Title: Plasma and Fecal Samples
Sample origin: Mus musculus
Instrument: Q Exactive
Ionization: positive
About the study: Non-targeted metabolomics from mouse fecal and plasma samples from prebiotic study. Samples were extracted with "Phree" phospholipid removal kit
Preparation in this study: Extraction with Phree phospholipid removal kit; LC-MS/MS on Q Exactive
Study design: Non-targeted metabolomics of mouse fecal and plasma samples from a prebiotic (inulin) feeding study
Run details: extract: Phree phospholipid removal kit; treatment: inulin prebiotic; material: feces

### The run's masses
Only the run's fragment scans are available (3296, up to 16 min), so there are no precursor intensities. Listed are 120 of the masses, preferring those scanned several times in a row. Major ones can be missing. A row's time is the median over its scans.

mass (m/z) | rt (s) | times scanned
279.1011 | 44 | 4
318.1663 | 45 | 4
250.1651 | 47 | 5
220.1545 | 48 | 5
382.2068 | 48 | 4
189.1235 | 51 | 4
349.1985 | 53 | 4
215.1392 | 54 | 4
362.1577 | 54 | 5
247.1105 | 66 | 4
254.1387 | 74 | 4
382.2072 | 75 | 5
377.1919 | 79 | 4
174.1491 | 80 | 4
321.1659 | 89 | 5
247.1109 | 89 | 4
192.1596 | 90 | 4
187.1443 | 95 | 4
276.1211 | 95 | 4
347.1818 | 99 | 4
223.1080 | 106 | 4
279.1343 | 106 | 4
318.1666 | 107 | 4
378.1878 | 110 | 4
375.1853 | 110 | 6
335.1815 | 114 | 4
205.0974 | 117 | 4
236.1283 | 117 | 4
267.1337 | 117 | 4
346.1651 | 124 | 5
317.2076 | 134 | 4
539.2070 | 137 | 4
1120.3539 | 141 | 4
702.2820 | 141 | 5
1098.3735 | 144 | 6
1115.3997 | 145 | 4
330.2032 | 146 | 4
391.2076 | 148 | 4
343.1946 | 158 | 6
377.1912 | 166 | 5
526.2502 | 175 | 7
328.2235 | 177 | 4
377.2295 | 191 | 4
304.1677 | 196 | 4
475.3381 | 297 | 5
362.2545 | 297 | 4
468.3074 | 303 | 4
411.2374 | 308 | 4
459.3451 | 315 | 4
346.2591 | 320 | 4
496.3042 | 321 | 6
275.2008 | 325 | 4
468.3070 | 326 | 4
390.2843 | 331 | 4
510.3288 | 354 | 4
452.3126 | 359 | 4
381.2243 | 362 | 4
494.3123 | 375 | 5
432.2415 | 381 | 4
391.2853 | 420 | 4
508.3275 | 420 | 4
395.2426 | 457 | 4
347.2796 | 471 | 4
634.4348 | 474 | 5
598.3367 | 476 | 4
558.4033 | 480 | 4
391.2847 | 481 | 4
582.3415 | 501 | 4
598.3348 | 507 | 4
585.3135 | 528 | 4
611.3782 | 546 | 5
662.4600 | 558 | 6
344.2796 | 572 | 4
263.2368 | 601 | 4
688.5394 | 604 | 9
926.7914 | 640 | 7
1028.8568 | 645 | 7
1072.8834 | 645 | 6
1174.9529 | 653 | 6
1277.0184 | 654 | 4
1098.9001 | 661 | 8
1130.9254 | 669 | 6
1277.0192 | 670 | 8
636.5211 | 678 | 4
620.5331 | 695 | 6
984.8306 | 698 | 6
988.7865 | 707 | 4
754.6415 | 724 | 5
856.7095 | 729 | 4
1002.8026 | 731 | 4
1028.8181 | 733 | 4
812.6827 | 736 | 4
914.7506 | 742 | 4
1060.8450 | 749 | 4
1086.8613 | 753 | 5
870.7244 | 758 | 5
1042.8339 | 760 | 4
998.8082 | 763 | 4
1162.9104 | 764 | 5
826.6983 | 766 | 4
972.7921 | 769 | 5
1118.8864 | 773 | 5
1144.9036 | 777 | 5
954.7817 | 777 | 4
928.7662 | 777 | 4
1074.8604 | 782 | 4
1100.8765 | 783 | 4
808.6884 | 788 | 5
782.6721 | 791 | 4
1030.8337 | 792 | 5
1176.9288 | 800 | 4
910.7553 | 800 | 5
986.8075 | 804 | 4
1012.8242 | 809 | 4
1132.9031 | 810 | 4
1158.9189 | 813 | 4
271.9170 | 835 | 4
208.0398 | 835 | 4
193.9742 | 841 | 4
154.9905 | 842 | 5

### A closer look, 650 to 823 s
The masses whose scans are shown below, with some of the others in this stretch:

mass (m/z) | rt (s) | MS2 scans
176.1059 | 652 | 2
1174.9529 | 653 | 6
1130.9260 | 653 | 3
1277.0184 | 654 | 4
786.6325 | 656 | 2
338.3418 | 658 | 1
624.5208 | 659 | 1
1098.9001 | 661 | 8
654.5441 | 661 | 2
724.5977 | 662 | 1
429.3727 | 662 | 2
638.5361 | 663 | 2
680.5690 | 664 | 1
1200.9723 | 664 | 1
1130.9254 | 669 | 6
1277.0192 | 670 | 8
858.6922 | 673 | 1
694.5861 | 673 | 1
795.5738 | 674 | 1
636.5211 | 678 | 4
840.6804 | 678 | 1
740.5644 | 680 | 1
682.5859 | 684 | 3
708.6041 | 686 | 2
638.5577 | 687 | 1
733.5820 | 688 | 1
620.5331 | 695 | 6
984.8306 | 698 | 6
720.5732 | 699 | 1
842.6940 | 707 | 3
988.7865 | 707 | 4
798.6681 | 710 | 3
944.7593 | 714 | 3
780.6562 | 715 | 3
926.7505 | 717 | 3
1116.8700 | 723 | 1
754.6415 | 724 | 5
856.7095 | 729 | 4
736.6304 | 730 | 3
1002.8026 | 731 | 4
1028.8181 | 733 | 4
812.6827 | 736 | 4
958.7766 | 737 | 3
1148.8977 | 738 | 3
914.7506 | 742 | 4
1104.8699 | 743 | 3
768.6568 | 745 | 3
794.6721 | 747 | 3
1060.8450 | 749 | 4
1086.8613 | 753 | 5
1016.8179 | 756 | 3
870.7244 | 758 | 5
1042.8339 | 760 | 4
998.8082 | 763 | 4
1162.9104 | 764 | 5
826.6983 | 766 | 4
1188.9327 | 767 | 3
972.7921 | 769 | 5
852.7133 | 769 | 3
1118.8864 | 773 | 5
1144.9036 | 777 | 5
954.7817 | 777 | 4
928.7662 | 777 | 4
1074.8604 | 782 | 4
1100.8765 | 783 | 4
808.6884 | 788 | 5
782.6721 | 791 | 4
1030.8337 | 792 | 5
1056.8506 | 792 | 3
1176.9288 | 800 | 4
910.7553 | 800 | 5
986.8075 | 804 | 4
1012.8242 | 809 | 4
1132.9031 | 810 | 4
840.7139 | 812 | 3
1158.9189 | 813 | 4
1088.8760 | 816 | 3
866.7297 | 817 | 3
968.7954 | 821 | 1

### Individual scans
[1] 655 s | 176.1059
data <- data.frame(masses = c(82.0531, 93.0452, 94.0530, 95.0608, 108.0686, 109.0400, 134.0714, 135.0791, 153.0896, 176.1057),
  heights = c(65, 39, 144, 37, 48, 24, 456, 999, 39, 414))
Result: Ion formula probably C11H14NO+. This scan alone may not settle the call.

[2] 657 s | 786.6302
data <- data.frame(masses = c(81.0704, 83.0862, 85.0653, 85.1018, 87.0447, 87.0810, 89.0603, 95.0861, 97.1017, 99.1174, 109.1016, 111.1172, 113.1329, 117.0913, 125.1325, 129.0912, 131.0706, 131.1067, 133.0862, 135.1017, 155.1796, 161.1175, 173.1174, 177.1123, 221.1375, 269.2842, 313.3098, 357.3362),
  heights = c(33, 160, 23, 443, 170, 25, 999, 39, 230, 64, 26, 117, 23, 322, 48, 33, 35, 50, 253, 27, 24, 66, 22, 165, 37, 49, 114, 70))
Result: Fragments: 117.0913 C6H13O2+, 85.1018 C6H13+. Tentatively CCCCCCCCCCCCCCOCC(C)OCC(C)OCC(C)OCC(C)OCC(C)OCCOCCOCCOCCOCCOCCO or a related isomer (C41H84O12, [M+NH4]+).
Ranked candidates for C41H84O12 [M+NH4]+: CCCCCCCCCCCCCCOCC(C)OCC(C)OCC(C)OCC(C)OCC(C)OCCOCCOCCOCCOCCOCCO 12% | something else 88%

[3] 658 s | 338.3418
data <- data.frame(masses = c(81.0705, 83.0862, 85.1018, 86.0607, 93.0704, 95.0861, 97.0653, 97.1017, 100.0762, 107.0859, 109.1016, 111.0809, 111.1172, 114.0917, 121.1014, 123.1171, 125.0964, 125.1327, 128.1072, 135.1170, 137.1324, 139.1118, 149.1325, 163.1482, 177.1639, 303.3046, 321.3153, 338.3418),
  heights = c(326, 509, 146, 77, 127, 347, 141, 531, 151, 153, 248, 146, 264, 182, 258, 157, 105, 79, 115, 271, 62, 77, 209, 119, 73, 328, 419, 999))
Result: Neutral losses: NH3 to 321.3153, H2O + NH3 to 303.3046. Fragment formulas: 97.1017 C7H13+, 83.0862 C6H11+. C22H44NO+; most likely C22H43NO as [M+H]+. No structure assigned. Class: Fatty Acyls.

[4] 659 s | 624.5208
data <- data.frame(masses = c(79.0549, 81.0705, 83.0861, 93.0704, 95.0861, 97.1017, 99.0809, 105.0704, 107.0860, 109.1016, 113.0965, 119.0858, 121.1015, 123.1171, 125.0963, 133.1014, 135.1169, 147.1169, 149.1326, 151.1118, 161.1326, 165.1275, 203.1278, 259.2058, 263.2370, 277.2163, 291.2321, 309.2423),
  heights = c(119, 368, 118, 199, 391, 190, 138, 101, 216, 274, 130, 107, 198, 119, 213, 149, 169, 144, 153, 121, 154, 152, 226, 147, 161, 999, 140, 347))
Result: Fragments: 277.2163 C18H29O2+, 95.0861 C7H11+, 81.0705 C6H9+. C37H70NO6+; most likely C37H66O6 as [M+NH4]+. No structure assigned.

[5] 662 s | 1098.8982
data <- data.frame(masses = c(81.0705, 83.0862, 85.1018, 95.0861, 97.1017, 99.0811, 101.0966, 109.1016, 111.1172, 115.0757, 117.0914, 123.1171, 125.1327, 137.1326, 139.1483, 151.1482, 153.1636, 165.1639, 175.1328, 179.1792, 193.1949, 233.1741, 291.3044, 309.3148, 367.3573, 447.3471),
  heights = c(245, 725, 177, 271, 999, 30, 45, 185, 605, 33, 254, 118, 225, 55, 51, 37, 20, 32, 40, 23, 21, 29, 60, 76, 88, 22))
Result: Fragments with one fitting formula: 117.0914 C6H13O2+, 111.1172 C8H15+, 97.1017 C7H13+, 95.0861 C7H11+, 83.0862 C6H11+.

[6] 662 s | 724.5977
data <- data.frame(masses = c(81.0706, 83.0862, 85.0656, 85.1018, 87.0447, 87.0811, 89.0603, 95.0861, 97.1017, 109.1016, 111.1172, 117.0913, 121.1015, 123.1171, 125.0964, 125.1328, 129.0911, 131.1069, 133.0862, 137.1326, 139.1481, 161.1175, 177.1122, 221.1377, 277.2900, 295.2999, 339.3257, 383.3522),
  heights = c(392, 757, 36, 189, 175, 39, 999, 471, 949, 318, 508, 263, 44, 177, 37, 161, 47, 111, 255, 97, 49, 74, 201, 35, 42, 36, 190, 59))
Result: Assigned product ions: 111.1172 C8H15+, 109.1016 C8H13+, 97.1017 C7H13+, 95.0861 C7H11+, 83.0862 C6H11+, 81.0706 C6H9+. Ion formula probably C39H82NO10+.
Ranked candidates for C39H78O10 [M+NH4]+: CCCCCCCCC=CCCCCCCCCOCCOCCOCCOCCOCCOCCOCCOCCOCCOC(C)C (in silico) 7% | C=CCOCCOCCOCCOCCOCCOCCOCCOCCOCCOCCCCCCCCCCCCCCCCCC 6% | something else 87%

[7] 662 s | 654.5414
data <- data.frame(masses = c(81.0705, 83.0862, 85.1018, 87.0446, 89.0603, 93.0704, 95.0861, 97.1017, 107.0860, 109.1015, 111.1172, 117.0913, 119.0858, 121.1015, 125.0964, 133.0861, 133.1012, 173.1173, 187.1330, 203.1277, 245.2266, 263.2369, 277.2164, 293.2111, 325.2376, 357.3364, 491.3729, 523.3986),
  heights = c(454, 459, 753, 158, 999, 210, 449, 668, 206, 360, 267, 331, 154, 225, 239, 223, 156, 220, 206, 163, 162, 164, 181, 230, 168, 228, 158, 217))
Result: Fragments with one fitting formula: 97.1017 C7H13+, 89.0603 C4H9O2+, 85.1018 C6H13+, 83.0862 C6H11+, 81.0705 C6H9+. Often a marker: 89.0603 (polyethylene glycol unit); isomers are possible.

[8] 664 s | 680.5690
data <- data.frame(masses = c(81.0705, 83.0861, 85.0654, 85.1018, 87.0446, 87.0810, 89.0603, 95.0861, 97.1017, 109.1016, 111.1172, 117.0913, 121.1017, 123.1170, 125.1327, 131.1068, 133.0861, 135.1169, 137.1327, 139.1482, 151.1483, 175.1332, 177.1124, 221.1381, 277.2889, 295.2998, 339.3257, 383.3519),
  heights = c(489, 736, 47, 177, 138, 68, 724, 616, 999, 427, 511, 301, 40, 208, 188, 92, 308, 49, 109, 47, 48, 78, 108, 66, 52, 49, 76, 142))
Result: Ion formula probably C37H78NO9+. This ion alone may not settle the call.

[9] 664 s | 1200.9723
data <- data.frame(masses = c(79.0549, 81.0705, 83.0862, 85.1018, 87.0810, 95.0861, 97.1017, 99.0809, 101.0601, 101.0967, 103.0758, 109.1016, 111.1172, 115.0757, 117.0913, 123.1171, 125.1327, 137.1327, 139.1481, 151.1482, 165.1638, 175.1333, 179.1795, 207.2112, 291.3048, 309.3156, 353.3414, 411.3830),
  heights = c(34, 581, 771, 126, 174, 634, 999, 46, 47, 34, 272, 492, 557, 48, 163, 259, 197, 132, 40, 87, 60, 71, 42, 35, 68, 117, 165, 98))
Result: Fragments with one fitting formula: 111.1172 C8H15+, 97.1017 C7H13+, 95.0861 C7H11+, 83.0862 C6H11+, 81.0705 C6H9+.

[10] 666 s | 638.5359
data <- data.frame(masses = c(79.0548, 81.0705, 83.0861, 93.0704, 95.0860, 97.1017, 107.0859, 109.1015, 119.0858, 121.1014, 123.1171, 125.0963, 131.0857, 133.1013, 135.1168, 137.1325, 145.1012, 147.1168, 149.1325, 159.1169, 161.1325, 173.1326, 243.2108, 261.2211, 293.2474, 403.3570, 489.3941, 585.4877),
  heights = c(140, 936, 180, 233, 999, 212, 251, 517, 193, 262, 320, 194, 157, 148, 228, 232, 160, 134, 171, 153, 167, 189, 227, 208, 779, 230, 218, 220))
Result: Fragments: 293.2474 C19H33O2+, 95.0860 C7H11+, 81.0705 C6H9+. C38H72NO6+; most likely C38H68O6 as [M+NH4]+. No structure assigned.

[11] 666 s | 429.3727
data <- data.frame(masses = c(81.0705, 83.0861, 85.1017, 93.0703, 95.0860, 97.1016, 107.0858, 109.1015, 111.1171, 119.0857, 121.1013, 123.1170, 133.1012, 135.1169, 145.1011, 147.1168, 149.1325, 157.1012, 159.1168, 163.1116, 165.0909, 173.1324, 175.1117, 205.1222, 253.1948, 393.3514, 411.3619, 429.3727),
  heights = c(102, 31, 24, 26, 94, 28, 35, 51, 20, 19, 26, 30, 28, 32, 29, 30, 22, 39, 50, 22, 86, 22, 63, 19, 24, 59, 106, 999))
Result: Neutral losses: H2O to 411.3619, 2 H2O to 393.3514. Peaks explained: 411.3619 C29H47O+, 165.0909 C10H13O2+, 95.0860 C7H11+, 81.0705 C6H9+. Tentatively CCC(CCC(C)C1CCC2C3C(=O)C=C4CC(O)CCC4(C)C3CCC12C)C(C)C or a related isomer (C29H48O2, [M+H]+). Class: Steroids and steroid derivatives.
Ranked candidates for C29H48O2 [M+H]+: CCC(CCC(C)C1CCC2C3C(=O)C=C4CC(O)CCC4(C)C3CCC12C)C(C)C 36% | Stigmastane-3,6-dione, CCC(CCC(C)C1CCC2C3CC(=O)C4CC(=O)CCC4(C)C3CCC12C)C(C)C 5% | CCC(CCC(C)C1CCC2C3C(C=O)=C4CC(O)CCC4(C)C3CCC12C)C(C)C 5% | CCC(CCC(C)C1CCC2C3C(=O)C(=O)C4CCCCC4(C)C3CCC12C)C(C)C 4% | CC(C)C(CCO)CCC(C)C1CCC2C3C(=O)C=C4CCCCC4(C)C3CCC12C 3% | something else 47%

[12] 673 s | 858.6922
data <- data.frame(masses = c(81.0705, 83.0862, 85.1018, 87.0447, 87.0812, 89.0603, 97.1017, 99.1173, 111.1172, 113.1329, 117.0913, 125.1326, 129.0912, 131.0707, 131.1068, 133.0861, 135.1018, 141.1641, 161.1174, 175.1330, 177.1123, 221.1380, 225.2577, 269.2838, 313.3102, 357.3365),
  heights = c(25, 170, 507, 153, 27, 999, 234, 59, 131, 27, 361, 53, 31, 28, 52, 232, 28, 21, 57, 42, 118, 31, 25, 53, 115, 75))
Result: Assigned product ions: 117.0913 C6H13O2+, 111.1172 C8H15+, 97.1017 C7H13+, 87.0447 C4H7O2+, 85.1018 C6H13+, 83.0862 C6H11+. C45H96NO13+; most likely C45H92O13 as [M+NH4]+. No structure assigned. Class: Organooxygen compounds.

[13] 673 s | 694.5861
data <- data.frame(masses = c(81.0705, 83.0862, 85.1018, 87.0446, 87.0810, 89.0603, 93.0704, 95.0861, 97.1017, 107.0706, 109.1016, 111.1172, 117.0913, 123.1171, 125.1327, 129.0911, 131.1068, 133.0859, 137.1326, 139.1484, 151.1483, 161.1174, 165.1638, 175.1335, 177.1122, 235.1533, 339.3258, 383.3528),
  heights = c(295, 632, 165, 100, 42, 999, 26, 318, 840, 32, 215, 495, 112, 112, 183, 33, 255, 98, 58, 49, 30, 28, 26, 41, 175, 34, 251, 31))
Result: Fragments with one fitting formula: 111.1172 C8H15+, 97.1017 C7H13+, 95.0861 C7H11+, 89.0603 C4H9O2+, 83.0862 C6H11+. Often a marker: 89.0603 (polyethylene glycol unit); isomers are possible. Ranked ion formulas (unconfirmed): C38H80NO9+ 0.19.

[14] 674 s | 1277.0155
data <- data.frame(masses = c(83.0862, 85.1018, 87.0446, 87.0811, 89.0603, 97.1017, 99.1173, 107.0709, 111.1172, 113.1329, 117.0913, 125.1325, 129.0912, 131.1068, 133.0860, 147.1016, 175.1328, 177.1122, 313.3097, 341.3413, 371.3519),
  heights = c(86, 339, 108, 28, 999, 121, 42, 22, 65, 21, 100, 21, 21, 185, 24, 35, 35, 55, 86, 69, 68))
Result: Fragments with one fitting formula: 117.0913 C6H13O2+, 97.1017 C7H13+, 89.0603 C4H9O2+, 87.0446 C4H7O2+, 85.1018 C6H13+. Often a marker: 89.0603 (polyethylene glycol unit); isomers are possible.

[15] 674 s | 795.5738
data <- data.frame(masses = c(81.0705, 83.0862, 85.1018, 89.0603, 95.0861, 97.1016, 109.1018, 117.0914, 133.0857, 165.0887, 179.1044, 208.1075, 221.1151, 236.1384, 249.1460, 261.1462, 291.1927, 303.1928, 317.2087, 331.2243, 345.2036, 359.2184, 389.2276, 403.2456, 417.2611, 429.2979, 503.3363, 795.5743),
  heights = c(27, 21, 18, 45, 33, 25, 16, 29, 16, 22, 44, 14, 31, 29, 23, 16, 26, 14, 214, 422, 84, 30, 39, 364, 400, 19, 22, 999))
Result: Fragments with one fitting formula: 117.0914 C6H13O2+, 97.1016 C7H13+, 95.0861 C7H11+, 89.0603 C4H9O2+, 81.0705 C6H9+.

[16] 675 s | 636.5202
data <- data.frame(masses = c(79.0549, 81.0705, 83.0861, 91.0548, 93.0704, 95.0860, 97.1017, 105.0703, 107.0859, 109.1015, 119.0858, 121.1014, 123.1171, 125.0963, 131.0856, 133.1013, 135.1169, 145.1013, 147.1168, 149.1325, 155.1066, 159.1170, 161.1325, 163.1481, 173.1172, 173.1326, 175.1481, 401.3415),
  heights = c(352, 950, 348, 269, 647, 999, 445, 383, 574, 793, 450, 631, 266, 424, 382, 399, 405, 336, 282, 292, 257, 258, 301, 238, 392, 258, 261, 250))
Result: Ranked ion formulas (unconfirmed): C38H70NO6+ 0.85. If right, neutral C38H66O6, [M+NH4]+. Under C38H70NO6+: fragment formulas: 109.1015 C8H13+, 95.0860 C7H11+, 81.0705 C6H9+.

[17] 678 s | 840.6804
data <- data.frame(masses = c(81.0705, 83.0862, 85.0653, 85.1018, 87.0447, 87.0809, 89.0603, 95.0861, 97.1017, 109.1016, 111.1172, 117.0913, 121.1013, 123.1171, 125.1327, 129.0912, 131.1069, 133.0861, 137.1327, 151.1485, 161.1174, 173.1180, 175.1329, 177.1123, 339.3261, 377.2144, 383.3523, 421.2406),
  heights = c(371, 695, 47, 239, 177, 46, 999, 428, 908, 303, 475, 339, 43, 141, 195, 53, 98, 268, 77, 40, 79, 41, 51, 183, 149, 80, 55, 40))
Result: Fragments with one fitting formula: 111.1172 C8H15+, 97.1017 C7H13+, 95.0861 C7H11+, 89.0603 C4H9O2+, 83.0862 C6H11+. Often a marker: 89.0603 (polyethylene glycol unit); isomers are possible.

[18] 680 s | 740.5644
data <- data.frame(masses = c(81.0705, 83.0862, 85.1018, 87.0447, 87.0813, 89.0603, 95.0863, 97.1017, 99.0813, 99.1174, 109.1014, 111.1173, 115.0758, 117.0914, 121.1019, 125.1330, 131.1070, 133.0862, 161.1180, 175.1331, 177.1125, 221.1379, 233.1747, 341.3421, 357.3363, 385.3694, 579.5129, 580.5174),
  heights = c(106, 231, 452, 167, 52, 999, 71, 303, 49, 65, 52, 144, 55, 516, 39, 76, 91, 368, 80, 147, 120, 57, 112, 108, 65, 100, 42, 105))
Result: Probably HexCer 34:0;O3, C40H79NO9, as [M+Na]+. This ion alone may not settle the call.

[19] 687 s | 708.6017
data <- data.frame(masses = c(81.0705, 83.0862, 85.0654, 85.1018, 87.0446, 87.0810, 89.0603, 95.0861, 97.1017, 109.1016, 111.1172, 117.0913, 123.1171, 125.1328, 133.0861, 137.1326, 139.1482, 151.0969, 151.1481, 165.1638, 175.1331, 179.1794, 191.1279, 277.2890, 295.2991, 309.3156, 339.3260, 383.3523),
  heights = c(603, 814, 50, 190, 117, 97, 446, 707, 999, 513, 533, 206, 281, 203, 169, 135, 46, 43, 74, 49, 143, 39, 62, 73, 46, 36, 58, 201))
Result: Fragments with one fitting formula: 111.1172 C8H15+, 97.1017 C7H13+, 95.0861 C7H11+, 83.0862 C6H11+, 81.0705 C6H9+.

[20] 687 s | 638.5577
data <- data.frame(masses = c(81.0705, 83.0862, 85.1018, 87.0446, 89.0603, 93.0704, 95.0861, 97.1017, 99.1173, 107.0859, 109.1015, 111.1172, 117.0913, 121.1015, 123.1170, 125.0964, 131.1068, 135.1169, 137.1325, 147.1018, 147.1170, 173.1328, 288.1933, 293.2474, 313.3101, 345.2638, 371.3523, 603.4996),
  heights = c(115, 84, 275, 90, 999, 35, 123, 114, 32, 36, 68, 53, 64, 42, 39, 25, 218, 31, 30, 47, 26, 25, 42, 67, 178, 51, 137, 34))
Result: Assigned product ions: 131.1068 C7H15O2+, 85.1018 C6H13+. C35H76NO8+; most likely C35H72O8 as [M+NH4]+. No structure assigned.

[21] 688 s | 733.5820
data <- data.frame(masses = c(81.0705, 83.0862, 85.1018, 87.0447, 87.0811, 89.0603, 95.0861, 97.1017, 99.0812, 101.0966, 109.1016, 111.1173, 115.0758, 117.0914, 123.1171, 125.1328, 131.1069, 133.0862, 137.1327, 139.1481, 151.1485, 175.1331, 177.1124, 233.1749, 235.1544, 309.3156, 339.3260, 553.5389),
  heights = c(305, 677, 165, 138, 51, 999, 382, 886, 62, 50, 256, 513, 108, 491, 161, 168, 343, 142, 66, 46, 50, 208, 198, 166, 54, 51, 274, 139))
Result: Ranked ion formulas (unconfirmed): C41H81O10+ 0.84. If right, neutral C41H80O10, [M+H]+. Under C41H81O10+: fragments: 111.1173 C8H15+, 97.1017 C7H13+, 83.0862 C6H11+.

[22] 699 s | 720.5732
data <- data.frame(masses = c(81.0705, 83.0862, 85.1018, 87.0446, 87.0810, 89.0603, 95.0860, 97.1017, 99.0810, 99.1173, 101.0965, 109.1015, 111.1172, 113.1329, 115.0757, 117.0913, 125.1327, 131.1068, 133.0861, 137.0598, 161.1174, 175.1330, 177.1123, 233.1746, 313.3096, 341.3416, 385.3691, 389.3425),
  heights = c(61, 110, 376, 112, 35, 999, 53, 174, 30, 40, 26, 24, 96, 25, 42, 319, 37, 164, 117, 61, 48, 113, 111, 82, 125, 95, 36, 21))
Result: Fragments with one fitting formula: 117.0913 C6H13O2+, 97.1017 C7H13+, 89.0603 C4H9O2+, 87.0446 C4H7O2+, 85.1018 C6H13+. Often a marker: 89.0603 (polyethylene glycol unit); isomers are possible.

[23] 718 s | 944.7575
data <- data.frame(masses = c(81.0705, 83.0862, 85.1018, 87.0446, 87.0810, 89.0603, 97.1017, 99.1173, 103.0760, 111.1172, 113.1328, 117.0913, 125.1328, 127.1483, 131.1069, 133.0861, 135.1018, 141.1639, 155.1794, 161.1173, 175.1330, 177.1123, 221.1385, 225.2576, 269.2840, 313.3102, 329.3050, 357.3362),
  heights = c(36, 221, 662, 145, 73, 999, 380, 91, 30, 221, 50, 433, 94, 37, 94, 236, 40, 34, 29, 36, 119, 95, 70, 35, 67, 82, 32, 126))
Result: Fragments with one fitting formula: 117.0913 C6H13O2+, 111.1172 C8H15+, 97.1017 C7H13+, 89.0603 C4H9O2+, 85.1018 C6H13+. Often a marker: 89.0603 (polyethylene glycol unit); isomers are possible.

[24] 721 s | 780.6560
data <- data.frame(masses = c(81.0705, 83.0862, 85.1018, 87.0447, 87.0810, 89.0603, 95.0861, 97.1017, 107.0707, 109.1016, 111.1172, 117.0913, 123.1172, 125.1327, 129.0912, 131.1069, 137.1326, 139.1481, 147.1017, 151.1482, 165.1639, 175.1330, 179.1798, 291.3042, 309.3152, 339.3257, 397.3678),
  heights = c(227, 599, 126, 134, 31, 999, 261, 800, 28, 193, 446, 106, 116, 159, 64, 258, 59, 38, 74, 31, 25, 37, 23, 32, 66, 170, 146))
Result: Ion formula probably C43H90NO10+.

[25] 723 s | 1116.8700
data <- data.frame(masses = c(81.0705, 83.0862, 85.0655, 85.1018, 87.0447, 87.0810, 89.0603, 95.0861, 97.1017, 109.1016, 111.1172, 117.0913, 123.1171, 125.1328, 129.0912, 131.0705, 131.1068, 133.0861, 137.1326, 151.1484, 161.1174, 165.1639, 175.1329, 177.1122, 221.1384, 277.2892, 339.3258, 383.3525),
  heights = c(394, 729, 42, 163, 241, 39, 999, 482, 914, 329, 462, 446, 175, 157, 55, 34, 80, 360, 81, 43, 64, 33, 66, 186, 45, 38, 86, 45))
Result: Fragments with one fitting formula: 111.1172 C8H15+, 97.1017 C7H13+, 95.0861 C7H11+, 89.0603 C4H9O2+, 83.0862 C6H11+. Often a marker: 89.0603 (polyethylene glycol unit); isomers are possible.

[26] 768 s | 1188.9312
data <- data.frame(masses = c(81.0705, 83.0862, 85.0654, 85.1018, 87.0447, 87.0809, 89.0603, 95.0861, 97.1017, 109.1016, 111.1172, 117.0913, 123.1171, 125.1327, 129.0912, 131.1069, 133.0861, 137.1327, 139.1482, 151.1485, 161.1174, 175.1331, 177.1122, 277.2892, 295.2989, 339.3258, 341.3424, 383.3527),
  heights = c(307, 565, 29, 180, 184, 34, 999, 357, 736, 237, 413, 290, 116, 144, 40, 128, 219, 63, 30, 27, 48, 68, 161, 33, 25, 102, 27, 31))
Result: Fragments with one fitting formula: 111.1172 C8H15+, 97.1017 C7H13+, 95.0861 C7H11+, 89.0603 C4H9O2+, 83.0862 C6H11+. Often a marker: 89.0603 (polyethylene glycol unit); isomers are possible.

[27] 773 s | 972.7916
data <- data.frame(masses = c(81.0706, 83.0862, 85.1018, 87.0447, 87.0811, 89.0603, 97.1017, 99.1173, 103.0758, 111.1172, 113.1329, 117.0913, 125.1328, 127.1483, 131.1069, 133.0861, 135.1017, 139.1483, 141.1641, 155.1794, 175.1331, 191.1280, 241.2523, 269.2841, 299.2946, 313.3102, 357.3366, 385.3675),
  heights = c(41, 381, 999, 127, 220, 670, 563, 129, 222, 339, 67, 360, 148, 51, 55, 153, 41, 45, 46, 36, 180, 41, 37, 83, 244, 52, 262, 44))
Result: Fragments with one fitting formula: 117.0913 C6H13O2+, 97.1017 C7H13+, 89.0603 C4H9O2+, 85.1018 C6H13+, 83.0862 C6H11+. Often a marker: 89.0603 (polyethylene glycol unit); isomers are possible.

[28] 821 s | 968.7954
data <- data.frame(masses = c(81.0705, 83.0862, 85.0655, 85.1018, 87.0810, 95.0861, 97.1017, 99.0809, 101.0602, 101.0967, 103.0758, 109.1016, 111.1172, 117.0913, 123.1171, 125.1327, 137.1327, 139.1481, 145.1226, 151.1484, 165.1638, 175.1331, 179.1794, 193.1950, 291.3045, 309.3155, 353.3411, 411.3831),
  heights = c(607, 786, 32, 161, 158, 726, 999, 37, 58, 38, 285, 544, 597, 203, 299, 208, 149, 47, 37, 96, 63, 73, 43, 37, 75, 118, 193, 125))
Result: Fragments with one fitting formula: 111.1172 C8H15+, 97.1017 C7H13+, 95.0861 C7H11+, 83.0862 C6H11+, 81.0705 C6H9+.

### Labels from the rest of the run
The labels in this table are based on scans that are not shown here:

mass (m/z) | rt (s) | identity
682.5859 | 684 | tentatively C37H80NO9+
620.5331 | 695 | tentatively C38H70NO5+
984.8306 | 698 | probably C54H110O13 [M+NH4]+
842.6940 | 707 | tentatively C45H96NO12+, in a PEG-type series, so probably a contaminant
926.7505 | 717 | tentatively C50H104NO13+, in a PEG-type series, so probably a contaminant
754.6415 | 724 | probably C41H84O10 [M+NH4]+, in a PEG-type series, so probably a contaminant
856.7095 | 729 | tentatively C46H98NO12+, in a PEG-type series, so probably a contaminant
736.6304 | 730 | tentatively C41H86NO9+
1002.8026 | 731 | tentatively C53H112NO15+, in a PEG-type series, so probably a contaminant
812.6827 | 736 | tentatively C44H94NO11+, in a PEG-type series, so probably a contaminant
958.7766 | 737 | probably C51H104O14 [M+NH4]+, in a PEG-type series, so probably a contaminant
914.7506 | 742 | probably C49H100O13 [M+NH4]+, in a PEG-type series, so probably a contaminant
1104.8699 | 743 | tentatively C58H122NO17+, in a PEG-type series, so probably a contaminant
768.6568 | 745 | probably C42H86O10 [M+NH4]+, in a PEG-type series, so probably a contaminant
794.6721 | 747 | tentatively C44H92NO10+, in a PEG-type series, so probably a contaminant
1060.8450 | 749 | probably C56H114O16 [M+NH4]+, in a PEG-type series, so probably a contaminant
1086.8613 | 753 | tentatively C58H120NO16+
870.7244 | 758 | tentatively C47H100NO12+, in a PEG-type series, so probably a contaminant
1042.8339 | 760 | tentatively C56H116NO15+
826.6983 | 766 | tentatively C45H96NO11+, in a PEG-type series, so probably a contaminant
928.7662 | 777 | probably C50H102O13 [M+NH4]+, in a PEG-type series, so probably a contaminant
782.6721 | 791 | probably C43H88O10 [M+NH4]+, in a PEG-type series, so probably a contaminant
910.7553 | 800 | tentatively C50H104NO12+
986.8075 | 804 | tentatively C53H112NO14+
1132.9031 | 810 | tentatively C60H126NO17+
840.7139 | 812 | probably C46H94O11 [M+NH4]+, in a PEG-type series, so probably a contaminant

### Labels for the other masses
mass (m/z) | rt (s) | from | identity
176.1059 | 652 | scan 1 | tentatively C11H14NO+
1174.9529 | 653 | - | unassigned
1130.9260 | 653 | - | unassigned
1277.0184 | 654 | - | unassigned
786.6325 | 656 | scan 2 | tentatively CCCCCCCCCCCCCCOCC(C)OCC(C)OCC(C)OCC(C)OCC(C)OCCOCCOCCOCCOCCOCCO or an isomer, C41H84O12 [M+NH4]+, usually a lab contaminant
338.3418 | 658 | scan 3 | probably C22H43NO [M+H]+
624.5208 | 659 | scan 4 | probably C37H66O6 [M+NH4]+
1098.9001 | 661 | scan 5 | unassigned
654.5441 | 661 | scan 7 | unassigned
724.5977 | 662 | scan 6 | tentatively C39H82NO10+
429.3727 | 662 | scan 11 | tentatively CCC(CCC(C)C1CCC2C3C(=O)C=C4CC(O)CCC4(C)C3CCC12C)C(C)C or an isomer, C29H48O2 [M+H]+
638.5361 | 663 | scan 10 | probably C38H68O6 [M+NH4]+
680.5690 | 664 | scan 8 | tentatively C37H78NO9+
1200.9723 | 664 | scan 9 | unassigned
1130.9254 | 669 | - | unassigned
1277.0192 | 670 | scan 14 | unassigned
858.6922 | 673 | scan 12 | probably C45H92O13 [M+NH4]+
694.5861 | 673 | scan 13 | unassigned
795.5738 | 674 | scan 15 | unassigned
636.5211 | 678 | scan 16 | unassigned
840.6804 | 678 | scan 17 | unassigned
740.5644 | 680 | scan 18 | likely HexCer 34:0;O3, C40H79NO9 [M+Na]+
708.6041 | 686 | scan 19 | unassigned
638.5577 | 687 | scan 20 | probably C35H72O8 [M+NH4]+
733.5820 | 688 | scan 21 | unassigned
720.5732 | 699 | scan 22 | unassigned
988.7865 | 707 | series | probably a PEG-type polymer or detergent, in a series with steps of C2H4O
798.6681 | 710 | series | probably a PEG-type polymer or detergent, in a series with steps of C2H4O
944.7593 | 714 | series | probably a PEG-type polymer or detergent, in a series with steps of C2H4O
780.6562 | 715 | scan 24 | tentatively C43H90NO10+
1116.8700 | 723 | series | probably a PEG-type polymer or detergent, in a series with steps of C2H4O
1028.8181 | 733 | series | probably a PEG-type polymer or detergent, in a series with steps of C2H4O
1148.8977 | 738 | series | probably a PEG-type polymer or detergent, in a series with steps of C2H4O
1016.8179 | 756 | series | probably a PEG-type polymer or detergent, in a series with steps of C2H4O
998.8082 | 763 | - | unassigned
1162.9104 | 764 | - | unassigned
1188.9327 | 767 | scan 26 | unassigned
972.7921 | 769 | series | probably a PEG-type polymer or detergent, in a series with steps of C2H4O
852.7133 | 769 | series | probably a PEG-type polymer or detergent, in a series with steps of C2H4O
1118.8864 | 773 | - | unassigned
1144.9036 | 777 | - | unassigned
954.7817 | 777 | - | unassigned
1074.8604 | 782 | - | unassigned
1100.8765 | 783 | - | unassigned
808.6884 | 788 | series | probably a PEG-type polymer or detergent, in a series with steps of C2H4O
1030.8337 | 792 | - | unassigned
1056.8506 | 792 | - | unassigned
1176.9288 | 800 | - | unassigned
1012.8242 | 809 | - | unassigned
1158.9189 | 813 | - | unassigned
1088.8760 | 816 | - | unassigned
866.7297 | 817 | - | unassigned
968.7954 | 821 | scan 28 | unassigned